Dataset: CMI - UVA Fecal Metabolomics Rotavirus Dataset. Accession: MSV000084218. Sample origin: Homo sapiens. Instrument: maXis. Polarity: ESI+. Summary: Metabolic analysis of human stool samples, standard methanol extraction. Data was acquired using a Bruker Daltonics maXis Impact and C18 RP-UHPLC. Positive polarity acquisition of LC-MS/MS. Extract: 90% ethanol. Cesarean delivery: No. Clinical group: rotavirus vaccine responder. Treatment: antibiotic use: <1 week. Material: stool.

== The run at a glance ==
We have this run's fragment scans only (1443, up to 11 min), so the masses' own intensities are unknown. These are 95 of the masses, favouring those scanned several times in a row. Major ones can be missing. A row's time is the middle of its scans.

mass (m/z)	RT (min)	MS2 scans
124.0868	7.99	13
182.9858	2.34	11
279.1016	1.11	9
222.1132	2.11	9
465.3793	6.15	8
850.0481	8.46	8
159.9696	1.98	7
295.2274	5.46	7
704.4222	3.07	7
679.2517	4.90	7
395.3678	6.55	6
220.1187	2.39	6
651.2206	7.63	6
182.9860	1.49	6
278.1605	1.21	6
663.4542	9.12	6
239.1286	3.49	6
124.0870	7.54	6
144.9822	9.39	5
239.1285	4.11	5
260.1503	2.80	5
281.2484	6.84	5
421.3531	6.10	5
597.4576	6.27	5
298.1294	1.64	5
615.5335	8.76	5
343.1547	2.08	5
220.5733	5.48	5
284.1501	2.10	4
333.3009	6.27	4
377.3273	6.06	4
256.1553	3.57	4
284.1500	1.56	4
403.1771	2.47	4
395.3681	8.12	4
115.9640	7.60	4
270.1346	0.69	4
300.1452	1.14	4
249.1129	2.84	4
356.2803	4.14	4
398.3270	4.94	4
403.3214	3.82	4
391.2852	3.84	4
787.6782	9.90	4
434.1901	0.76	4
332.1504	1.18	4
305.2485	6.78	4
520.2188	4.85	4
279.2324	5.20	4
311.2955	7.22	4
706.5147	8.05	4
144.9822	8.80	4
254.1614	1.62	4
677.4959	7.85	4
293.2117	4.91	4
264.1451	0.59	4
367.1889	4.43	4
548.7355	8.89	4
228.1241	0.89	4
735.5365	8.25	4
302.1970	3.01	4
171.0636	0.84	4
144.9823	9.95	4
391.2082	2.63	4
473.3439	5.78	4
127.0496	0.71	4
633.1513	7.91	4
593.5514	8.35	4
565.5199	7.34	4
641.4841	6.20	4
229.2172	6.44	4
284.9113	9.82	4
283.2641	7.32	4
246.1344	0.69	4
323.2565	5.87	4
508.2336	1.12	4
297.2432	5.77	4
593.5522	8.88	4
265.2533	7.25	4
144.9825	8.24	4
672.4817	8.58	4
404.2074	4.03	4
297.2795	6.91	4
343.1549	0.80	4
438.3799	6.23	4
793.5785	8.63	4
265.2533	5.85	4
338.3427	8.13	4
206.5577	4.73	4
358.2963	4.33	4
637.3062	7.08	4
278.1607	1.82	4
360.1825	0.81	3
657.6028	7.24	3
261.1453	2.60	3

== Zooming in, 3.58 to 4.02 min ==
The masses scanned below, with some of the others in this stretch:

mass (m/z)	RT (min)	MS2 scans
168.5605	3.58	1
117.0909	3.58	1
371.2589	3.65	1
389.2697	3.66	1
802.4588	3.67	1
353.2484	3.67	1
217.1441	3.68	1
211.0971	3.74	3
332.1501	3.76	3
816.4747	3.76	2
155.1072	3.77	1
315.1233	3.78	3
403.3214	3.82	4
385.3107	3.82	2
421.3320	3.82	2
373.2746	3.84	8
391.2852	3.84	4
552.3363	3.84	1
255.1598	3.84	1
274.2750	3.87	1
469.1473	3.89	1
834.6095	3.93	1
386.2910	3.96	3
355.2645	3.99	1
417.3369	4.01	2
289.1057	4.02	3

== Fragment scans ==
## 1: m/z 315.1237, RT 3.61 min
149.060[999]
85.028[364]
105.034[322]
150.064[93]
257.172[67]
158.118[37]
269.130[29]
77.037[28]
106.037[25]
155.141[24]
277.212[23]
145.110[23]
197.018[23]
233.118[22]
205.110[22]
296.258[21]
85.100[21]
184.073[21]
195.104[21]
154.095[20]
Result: [M+H]+ of C18H18O5; best candidate, uncertain: Diethylene glycol dibenzoate, O=C(OCCOCCOC(=O)c1ccccc1)c1ccccc1. This scan alone may not settle the call. Confidence 0.58.
Candidates for C18H18O5 [M+H]+, with the chance of each: Diethylene glycol dibenzoate, O=C(OCCOCCOC(=O)c1ccccc1)c1ccccc1 0.58; other 0.42
Peak assignments: m/z 149.060 C9H9O2+; m/z 105.034 C7H5O+; m/z 85.028 C4H5O2+

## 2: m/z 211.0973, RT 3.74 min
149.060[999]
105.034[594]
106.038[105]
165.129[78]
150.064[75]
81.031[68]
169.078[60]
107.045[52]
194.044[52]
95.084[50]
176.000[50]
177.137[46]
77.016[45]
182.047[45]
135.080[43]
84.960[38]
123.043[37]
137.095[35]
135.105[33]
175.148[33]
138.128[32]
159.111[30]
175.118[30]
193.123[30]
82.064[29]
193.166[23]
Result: Likely formula C11H14O4 ([M+H]+, ion C11H15O4+). This scan alone may not settle the call. Confidence 0.74.
Candidates for C11H14O4 [M+H]+, with the chance of each: 2-(2-Hydroxyethoxy)ethyl benzoate, O=C(OCCOCCO)c1ccccc1 0.13; other 0.87
Peak assignments: m/z 149.060 C9H9O2+ (loss of C2H6O2); m/z 135.080 C9H11O+ (loss of C2H4O3); m/z 105.034 C7H5O+

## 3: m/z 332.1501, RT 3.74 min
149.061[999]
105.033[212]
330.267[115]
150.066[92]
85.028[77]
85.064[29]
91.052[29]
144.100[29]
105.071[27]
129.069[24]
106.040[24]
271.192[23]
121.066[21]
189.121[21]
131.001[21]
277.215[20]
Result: Composition C18H22NO5+; not identified further. This scan alone may not settle the call. Confidence 0.95.
Peak assignments: m/z 149.061 C9H9O2+; m/z 105.033 C7H5O+; m/z 85.028 C4H5O2+

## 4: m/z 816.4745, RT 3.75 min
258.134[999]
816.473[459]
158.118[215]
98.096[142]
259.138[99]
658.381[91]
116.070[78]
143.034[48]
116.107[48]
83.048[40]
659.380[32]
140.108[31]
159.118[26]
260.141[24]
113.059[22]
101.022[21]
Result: Low-mass fragments fit 158.118 C8H16NO2+, 98.096 C6H12N+.

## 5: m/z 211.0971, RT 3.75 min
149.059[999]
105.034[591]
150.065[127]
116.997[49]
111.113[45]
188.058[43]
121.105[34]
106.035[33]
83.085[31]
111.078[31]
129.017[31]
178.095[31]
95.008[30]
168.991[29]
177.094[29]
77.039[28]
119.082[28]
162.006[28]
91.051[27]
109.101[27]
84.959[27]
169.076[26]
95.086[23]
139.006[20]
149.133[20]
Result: Composition C11H15O4+; not identified further. This scan alone may not settle the call.

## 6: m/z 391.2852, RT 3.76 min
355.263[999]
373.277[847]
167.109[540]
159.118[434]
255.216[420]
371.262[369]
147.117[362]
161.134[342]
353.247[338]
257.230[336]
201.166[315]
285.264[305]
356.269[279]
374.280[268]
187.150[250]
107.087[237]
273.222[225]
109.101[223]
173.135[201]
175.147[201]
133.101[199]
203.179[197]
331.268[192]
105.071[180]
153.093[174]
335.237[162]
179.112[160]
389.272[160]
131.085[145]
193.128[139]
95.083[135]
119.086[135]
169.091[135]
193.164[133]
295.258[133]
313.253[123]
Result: Composition C24H39O4+; not identified further.

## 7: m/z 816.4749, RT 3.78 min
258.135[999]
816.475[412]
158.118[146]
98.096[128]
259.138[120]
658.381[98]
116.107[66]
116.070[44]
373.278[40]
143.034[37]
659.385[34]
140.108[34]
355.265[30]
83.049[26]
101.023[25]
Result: Low-mass fragments fit 158.118 C8H16NO2+, 98.096 C6H12N+.

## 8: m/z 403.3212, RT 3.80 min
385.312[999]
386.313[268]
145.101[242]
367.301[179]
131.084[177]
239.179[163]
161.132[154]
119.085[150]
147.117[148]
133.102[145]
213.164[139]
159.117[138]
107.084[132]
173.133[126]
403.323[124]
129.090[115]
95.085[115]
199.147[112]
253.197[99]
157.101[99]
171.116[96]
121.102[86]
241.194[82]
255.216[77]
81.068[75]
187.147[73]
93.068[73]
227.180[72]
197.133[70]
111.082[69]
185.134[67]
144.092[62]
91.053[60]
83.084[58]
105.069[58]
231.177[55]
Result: [M+H-2H2O]+ of C26H46O5; a weak lead is CC(CCC(O)CCO)C1CCC2C3C(O)CC4CC(O)CCC4(C)C3CC(O)C12C or something close to it. Confidence 0.63. Class: Steroids and steroid derivatives.
Peak assignments: m/z 403.323 precursor; m/z 385.312 C26H41O2+ (loss of H2O); m/z 367.301 C26H39O+ (loss of 2 H2O); m/z 227.180 C17H23+; m/z 213.164 C16H21+; m/z 197.133 C15H17+; m/z 173.133 C13H17+; m/z 161.132 C12H17+; m/z 159.117 C12H15+; m/z 157.101 C12H13+; m/z 147.117 C11H15+; m/z 145.101 C11H13+; m/z 133.102 C10H13+; m/z 121.102 C9H13+; m/z 119.085 C9H11+; m/z 105.069 C8H9+; m/z 95.085 C7H11+; m/z 91.053 C7H7+

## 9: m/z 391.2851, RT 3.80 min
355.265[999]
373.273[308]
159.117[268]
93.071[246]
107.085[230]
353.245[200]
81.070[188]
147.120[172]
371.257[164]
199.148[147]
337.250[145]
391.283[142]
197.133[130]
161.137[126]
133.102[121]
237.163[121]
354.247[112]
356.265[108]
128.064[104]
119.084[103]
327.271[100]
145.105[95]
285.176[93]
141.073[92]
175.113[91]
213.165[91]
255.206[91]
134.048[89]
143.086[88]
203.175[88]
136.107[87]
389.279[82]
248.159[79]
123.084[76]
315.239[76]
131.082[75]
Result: Composition C24H39O4+; not identified further. Confidence 1.00. Class: Steroids and steroid derivatives.
Peak assignments: m/z 373.273 C24H37O3+ (loss of H2O); m/z 355.265 C24H35O2+ (loss of 2 H2O); m/z 213.165 C16H21+; m/z 199.148 C15H19+; m/z 197.133 C15H17+; m/z 159.117 C12H15+; m/z 143.086 C11H11+; m/z 133.102 C10H13+; m/z 107.085 C8H11+; m/z 93.071 C7H9+; m/z 81.070 C6H9+

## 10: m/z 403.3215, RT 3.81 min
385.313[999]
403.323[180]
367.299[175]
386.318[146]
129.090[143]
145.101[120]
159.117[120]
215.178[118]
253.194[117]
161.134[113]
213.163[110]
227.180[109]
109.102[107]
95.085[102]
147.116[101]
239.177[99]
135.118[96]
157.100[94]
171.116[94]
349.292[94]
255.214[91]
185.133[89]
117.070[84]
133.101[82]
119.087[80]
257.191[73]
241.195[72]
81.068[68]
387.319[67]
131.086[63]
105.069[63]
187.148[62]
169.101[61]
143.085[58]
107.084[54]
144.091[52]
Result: Composition C26H43O3+; not identified further. This scan alone may not settle the call.

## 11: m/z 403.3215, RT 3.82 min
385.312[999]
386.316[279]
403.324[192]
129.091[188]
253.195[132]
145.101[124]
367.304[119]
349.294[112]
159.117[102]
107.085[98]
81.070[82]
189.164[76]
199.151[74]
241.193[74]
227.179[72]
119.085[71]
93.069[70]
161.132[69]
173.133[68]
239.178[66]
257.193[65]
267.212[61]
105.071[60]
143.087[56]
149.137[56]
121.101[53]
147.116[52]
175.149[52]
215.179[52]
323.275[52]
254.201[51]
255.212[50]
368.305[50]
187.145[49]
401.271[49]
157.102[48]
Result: Composition C26H43O3+; not identified further. This scan alone may not settle the call.

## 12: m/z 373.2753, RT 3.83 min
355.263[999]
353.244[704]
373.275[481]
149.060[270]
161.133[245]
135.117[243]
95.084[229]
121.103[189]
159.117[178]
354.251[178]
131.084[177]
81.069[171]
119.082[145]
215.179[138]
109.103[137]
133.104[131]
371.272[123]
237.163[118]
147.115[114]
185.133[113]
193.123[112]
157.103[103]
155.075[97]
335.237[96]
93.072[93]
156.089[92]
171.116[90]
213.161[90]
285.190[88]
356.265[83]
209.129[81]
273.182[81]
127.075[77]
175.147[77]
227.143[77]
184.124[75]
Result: Composition C24H37O3+; not identified further.

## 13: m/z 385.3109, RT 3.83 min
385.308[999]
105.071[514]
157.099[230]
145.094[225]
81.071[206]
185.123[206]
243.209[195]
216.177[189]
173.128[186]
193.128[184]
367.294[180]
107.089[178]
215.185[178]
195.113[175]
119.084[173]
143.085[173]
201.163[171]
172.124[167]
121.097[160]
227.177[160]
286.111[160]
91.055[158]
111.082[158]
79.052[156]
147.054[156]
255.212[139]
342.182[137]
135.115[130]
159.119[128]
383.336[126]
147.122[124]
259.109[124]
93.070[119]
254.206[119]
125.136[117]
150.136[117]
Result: Ion formula probably C26H41O2+. Some main peaks are unassigned, so the spectrum may be mixed.

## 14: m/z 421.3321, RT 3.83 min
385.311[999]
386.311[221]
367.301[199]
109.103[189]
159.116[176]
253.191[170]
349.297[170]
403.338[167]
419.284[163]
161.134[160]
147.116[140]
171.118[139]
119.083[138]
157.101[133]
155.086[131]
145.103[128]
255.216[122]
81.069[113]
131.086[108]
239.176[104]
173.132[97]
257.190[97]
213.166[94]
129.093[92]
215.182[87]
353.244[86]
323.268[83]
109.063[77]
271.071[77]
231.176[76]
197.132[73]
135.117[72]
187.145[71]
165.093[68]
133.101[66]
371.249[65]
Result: Appears at about the same time as scan 8, and the two masses fit one molecule, C26H46O5, as [M+H-2H2O]+ there and [M+H-H2O]+ here. From this scan alone: [M+H]+ of C26H44O4; a weak lead is Obeticholic acid, CCC1C(O)C2C3CCC(C(C)CCC(=O)O)C3(C)CCC2C2(C)CCC(O)CC12 or something close to it. Confidence 0.53.
Candidates for C26H44O4 [M+H]+, with the chance of each: Obeticholic acid, CCC1C(O)C2C3CCC(C(C)CCC(=O)O)C3(C)CCC2C2(C)CCC(O)CC12 0.40; CCC1(O)CC2CC(O)CCC2(C)C2CCC3(C)C(C(C)CCC(=O)O)CCC3C21 0.08; CC(CC(C)C1CCC2C3C(O)C(C)C4CC(O)CCC4(C)C3CCC12C)C(=O)O 0.05; other 0.47
Peak assignments: m/z 385.311 C26H41O2+ (loss of 2 H2O); m/z 197.132 C15H17+; m/z 173.132 C13H17+; m/z 171.118 C13H15+; m/z 159.116 C12H15+; m/z 157.101 C12H13+; m/z 155.086 C12H11+; m/z 147.116 C11H15+; m/z 135.117 C10H15+; m/z 133.101 C10H13+; m/z 131.086 C10H11+; m/z 81.069 C6H9+

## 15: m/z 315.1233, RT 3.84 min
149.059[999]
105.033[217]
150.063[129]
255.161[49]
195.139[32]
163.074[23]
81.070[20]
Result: [M+H]+ of C18H18O5; a weak lead is Diethylene glycol dibenzoate, O=C(OCCOCCOC(=O)c1ccccc1)c1ccccc1 or something close to it. This scan alone may not settle the call. Confidence 0.69.
Candidates for C18H18O5 [M+H]+, with the chance of each: Diethylene glycol dibenzoate, O=C(OCCOCCOC(=O)c1ccccc1)c1ccccc1 0.40; other 0.60
Peak assignments: m/z 149.059 C9H9O2+; m/z 105.033 C7H5O+

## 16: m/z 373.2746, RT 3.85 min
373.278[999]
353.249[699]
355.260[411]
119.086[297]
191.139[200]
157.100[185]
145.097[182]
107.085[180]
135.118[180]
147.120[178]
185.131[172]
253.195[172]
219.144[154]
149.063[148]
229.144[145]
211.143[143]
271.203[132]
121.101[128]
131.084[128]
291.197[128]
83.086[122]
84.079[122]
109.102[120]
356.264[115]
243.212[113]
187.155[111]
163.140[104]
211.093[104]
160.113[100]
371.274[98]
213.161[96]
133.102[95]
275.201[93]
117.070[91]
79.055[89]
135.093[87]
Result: Low-mass fragments fit 145.097 C6H13N2O2+, 121.101 C9H13+, 119.086 C9H11+, 117.070 C9H9+, 109.102 C8H13+, 83.086 C6H11+.

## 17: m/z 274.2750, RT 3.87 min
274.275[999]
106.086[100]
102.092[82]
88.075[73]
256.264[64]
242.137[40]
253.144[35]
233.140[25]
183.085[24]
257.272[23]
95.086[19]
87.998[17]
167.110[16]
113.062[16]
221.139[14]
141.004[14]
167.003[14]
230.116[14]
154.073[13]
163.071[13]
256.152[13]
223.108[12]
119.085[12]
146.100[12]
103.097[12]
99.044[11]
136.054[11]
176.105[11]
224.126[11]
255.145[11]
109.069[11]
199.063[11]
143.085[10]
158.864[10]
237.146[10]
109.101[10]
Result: Composition C16H36NO2+; not identified further.

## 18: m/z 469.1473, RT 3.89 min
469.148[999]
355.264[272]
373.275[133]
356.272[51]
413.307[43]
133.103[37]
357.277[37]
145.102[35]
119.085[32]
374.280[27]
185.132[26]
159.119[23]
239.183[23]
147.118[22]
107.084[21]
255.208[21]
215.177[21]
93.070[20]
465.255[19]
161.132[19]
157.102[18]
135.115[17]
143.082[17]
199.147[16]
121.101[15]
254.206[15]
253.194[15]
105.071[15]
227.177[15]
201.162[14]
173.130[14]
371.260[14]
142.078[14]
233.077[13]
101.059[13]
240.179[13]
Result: Ion formula probably C23H26NaO9+. This ion alone may not settle the call.

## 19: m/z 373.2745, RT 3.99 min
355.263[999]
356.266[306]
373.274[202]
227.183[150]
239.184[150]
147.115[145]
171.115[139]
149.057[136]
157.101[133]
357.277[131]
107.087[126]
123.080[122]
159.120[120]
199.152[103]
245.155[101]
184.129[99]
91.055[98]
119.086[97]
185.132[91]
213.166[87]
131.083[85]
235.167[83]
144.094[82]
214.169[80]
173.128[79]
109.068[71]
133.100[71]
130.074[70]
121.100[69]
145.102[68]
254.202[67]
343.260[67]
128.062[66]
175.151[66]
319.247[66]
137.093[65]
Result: Composition C24H37O3+; not identified further.

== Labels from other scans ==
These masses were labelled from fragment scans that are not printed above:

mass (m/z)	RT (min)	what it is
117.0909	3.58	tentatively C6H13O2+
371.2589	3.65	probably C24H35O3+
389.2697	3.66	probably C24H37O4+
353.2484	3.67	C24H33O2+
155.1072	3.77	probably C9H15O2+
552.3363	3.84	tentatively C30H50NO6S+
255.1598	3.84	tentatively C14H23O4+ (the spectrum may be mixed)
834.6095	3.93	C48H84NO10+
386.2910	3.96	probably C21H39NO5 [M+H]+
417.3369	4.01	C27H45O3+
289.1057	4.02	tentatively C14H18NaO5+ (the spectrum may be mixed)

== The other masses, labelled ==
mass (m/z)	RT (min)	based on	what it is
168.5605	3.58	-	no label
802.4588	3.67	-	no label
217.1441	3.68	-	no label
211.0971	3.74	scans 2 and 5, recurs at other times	probably C11H14O4 [M+H]+ (perhaps background, or a peak's tail)
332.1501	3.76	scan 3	probably C18H22NO5+
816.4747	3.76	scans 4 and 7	no label
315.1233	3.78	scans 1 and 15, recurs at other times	tentatively Diethylene glycol dibenzoate, C18H18O5 [M+H]+, usually a lab contaminant (perhaps background, or a peak's tail)
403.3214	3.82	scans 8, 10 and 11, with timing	tentatively CC(CCC(O)CCO)C1CCC2C3C(O)CC4CC(O)CCC4(C)C3CC(O)C12C or an isomer, C26H46O5 [M+H-2H2O]+, though it may just be [M+H-H2O]+ of the molecule that gives 421.3320 (tentatively Obeticholic acid or an isomer)
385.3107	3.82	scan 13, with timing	probably [M+H-2H2O]+ of the molecule that gives 421.3320 (tentatively Obeticholic acid or an isomer)
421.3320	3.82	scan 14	tentatively Obeticholic acid or an isomer, C26H44O4 [M+H]+
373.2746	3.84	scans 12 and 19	probably C24H37O3+
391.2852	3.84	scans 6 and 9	probably C24H39O4+
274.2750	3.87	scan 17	probably C16H36NO2+
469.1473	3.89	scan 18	tentatively C23H26NaO9+
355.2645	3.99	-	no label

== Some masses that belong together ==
- At 3.82 min, 2 masses probably come from one molecule, tentatively Obeticholic acid or an isomer (C26H44O4): 421.3320 [M+H]+ and 385.3107 [M+H-2H2O]+.